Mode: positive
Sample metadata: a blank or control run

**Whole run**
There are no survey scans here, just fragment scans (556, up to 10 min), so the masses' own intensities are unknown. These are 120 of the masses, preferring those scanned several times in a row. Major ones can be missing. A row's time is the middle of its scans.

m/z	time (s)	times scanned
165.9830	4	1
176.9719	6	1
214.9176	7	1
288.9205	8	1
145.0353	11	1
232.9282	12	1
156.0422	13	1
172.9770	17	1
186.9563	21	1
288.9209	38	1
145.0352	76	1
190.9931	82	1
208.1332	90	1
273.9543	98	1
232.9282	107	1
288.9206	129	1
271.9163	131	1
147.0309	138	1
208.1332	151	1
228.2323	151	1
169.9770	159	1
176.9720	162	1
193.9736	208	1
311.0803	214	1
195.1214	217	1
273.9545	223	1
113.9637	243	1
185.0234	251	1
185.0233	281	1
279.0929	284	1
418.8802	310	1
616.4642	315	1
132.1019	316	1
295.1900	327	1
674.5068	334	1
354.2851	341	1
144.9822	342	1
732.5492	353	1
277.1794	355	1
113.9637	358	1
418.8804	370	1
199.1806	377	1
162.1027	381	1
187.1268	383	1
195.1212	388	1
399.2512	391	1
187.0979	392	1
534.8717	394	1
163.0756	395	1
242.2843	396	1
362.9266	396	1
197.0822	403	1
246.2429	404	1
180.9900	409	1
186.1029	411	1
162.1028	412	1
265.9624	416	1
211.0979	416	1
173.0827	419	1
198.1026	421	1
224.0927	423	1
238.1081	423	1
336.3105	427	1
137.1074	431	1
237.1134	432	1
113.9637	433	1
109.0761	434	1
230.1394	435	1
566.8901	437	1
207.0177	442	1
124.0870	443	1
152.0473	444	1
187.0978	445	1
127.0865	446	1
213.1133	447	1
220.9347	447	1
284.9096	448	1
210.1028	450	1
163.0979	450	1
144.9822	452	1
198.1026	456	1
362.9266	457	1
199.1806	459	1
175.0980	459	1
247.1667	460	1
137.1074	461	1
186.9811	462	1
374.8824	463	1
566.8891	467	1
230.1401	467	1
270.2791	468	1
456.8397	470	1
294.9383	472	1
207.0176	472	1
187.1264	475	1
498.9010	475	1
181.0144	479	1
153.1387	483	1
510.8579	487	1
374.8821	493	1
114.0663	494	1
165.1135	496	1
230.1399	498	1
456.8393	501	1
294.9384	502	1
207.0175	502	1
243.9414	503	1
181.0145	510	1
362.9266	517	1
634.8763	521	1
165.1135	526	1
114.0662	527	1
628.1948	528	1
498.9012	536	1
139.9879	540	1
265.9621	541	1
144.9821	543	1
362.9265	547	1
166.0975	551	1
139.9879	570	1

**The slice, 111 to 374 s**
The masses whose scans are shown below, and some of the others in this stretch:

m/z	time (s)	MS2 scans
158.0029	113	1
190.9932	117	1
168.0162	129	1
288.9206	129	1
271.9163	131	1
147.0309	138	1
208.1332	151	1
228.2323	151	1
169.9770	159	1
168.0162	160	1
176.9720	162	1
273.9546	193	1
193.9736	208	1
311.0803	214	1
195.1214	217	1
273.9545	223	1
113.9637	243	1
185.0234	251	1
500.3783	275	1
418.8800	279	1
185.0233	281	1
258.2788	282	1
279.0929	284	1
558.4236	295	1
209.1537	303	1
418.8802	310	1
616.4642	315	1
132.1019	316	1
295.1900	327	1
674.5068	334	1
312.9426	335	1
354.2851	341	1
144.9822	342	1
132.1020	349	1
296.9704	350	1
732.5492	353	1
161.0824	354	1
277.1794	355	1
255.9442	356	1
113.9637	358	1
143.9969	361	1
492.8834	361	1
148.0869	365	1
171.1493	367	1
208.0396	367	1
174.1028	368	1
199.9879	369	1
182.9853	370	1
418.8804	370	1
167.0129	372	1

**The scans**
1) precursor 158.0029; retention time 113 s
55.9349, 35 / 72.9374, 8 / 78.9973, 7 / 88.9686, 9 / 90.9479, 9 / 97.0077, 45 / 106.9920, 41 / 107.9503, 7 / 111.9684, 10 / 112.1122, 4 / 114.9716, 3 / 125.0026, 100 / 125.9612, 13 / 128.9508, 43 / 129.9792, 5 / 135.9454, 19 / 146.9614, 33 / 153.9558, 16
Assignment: Likely inorganic or metal-containing ion. This scan alone may not settle the call. (p = 0.78)

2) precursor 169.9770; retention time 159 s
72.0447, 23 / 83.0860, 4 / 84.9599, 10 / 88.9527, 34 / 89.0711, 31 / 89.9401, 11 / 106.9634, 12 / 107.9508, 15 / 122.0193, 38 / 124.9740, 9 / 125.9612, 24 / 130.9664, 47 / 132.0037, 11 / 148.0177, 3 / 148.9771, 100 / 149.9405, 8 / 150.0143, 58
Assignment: Likely inorganic or metal-containing ion. (p = 0.80)

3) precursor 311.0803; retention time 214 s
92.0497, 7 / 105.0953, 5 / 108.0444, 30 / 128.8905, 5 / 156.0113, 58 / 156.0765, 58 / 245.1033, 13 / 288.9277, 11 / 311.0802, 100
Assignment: [M+H]+ of C12H14N4O4S, probably Sulfadimethoxine, COc1cc(NS(=O)(=O)c2ccc(N)cc2)nc(OC)n1. (p = 0.77). Class: Benzene and substituted derivatives.
Peak formulas, by exact mass: 92.0497 C6H6N+; 108.0444 C6H6NO+; 156.0113 C6H6NO2S+; 156.0765 C6H10N3O2+; 245.1033 C12H13N4O2+; 311.0802 C12H15N4O4S+ precursor
Chance of each structure for C12H14N4O4S [M+H]+: Sulfadimethoxine, COc1cc(NS(=O)(=O)c2ccc(N)cc2)nc(OC)n1: 77%; sulphamoprine, COc1cc(OC)nc(NS(=O)(=O)c2ccc(N)cc2)n1: 9%; Sulfadoxine, COc1ncnc(NS(=O)(=O)c2ccc(N)cc2)c1OC: 5%; something else: 9%

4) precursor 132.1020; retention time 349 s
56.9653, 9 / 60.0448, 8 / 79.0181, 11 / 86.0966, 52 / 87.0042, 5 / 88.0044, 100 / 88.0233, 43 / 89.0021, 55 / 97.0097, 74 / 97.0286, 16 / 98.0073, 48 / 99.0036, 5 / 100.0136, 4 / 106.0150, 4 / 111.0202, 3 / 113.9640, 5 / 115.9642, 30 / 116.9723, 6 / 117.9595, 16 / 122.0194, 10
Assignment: The ion is C6H14NO2+. Some main peaks are unassigned, so the spectrum may be mixed.

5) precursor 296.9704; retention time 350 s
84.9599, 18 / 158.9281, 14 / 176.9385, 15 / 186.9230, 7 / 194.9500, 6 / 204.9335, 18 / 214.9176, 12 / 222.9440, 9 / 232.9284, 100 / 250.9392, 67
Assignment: Likely inorganic or metal-containing ion. (p = 0.80)

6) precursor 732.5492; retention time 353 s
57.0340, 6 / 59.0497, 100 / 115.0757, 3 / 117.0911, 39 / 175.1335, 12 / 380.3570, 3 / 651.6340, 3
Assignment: [M+NH4]+ of C36H74O13, probably PPG (12), CC(O)COC(C)COC(C)COC(C)COC(C)COC(C)COC(C)COC(C)COC(C)COC(C)COC(C)COC(C)CO. (p = 0.80). Class: Organooxygen compounds.
Peak formulas, by exact mass: 57.0340 C3H5O+; 59.0497 C3H7O+; 117.0911 C6H13O2+; 175.1335 C9H19O3+
Chance of each structure for C36H74O13 [M+NH4]+: PPG (12), CC(O)COC(C)COC(C)COC(C)COC(C)COC(C)COC(C)COC(C)COC(C)COC(C)COC(C)COC(C)CO: 80%; something else: 20%

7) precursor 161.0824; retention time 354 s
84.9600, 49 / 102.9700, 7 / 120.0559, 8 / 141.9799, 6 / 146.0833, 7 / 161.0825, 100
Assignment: The ion is C8H9N4+. This scan alone may not settle the call.

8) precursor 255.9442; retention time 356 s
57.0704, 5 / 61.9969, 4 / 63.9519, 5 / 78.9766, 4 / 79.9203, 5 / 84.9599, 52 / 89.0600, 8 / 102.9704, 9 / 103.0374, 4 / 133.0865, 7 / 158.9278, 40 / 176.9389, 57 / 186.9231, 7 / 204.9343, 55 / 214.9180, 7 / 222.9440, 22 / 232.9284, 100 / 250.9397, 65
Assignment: Likely inorganic or metal-containing ion. (p = 0.80)

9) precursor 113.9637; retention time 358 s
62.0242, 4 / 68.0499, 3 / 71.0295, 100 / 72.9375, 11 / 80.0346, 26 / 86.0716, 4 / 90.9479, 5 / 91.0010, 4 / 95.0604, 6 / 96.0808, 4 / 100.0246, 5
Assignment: Likely iron adduct ion: FeC2H4NO+. This scan alone may not settle the call. (p = 0.95)

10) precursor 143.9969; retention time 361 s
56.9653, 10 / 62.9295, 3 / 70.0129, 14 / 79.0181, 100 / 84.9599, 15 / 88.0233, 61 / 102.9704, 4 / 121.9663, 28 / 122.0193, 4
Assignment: Likely inorganic or metal-containing ion. This scan alone may not settle the call. (p = 0.78)

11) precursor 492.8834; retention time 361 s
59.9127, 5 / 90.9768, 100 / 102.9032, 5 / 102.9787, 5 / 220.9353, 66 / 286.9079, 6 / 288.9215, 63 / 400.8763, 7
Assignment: Likely inorganic or metal-containing ion. (p = 0.80)

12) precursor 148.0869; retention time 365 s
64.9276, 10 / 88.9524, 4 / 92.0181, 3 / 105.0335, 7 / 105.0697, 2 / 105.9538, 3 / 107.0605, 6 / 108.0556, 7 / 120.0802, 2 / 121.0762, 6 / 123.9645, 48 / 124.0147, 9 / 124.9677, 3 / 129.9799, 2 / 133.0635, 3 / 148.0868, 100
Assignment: Ion formula probably C8H10N3+. This scan alone may not settle the call.

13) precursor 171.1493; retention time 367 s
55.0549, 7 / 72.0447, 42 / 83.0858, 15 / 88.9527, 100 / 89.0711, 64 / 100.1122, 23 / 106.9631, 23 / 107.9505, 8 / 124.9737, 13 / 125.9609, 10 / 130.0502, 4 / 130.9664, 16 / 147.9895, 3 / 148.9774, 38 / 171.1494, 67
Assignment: Ion C9H19N2O+, likely [M+H]+ of C9H18N2O; structure open.

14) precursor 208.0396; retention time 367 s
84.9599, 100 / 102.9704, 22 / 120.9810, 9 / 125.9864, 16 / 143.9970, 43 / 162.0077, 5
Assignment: Likely calcium adduct ion: CaC7H10N3O2+. (p = 0.80)

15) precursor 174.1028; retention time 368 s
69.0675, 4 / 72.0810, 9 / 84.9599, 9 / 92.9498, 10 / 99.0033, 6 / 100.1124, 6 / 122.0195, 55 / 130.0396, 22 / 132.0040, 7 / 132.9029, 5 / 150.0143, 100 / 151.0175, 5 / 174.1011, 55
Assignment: Not annotated.

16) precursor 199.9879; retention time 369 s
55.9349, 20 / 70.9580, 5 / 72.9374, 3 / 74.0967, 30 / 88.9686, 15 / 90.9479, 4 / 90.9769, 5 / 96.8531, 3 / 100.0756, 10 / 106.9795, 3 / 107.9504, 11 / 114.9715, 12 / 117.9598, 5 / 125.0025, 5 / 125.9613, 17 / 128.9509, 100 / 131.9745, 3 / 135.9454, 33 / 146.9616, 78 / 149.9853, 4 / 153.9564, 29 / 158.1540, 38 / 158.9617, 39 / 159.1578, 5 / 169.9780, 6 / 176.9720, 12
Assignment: Likely iron adduct ion: FeC5H8N2O3+. (p = 0.93)

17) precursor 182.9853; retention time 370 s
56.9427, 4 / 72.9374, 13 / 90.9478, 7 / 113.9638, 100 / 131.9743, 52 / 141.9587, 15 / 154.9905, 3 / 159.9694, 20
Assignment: Likely inorganic or metal-containing ion. (p = 0.80)

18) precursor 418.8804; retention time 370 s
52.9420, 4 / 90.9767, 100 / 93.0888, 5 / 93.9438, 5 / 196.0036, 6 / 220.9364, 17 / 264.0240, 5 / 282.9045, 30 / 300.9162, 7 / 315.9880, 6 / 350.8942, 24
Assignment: Likely inorganic or metal-containing ion. (p = 0.80)

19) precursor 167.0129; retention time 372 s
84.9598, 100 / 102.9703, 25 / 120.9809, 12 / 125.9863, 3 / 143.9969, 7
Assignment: Likely inorganic or metal-containing ion. (p = 0.80)

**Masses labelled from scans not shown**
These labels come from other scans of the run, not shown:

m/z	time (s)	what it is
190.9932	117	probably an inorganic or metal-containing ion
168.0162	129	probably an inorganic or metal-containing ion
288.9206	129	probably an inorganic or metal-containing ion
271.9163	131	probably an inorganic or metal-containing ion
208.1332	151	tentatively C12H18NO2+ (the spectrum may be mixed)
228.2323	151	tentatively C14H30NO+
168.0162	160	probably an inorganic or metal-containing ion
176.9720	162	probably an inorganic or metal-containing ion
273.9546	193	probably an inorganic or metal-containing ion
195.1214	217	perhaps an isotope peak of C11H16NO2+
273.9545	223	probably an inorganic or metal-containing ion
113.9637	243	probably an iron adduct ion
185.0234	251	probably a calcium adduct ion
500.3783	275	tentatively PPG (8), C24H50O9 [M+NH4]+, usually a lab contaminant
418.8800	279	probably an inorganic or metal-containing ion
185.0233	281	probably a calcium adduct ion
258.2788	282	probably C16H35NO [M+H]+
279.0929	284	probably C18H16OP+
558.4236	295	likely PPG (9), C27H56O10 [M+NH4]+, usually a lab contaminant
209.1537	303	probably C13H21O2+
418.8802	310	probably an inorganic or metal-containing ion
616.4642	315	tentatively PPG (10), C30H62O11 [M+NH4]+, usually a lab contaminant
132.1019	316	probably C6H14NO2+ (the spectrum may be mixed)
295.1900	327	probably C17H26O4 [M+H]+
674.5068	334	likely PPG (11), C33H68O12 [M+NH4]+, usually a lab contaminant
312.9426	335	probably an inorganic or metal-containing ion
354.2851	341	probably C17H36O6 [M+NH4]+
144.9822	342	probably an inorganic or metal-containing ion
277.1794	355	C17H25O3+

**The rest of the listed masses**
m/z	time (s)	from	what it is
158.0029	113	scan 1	probably an inorganic or metal-containing ion
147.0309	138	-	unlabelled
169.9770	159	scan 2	probably an inorganic or metal-containing ion
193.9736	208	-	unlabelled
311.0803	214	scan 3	likely Sulfadimethoxine, C12H14N4O4S [M+H]+, often an added standard
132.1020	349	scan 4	probably C6H14NO2+ (the spectrum may be mixed)
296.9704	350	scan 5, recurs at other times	probably an inorganic or metal-containing ion (perhaps background, or a peak's tail)
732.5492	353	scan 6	likely PPG (12), C36H74O13 [M+NH4]+, usually a lab contaminant
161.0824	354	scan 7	probably C8H9N4+
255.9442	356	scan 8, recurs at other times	probably an inorganic or metal-containing ion (perhaps background, or a peak's tail)
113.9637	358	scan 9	probably an iron adduct ion
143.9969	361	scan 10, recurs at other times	probably an inorganic or metal-containing ion (perhaps background, or a peak's tail)
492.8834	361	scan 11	probably an inorganic or metal-containing ion
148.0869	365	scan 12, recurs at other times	tentatively C8H10N3+ (perhaps background, or a peak's tail)
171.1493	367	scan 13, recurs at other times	probably C9H18N2O [M+H]+ (perhaps background, or a peak's tail)
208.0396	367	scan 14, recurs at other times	probably a calcium adduct ion (perhaps background, or a peak's tail)
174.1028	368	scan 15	unlabelled
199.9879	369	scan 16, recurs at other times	probably an iron adduct ion (perhaps background, or a peak's tail)
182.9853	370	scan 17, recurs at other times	probably an inorganic or metal-containing ion (perhaps background, or a peak's tail)
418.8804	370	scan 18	probably an inorganic or metal-containing ion
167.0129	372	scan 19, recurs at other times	probably an inorganic or metal-containing ion (perhaps background, or a peak's tail)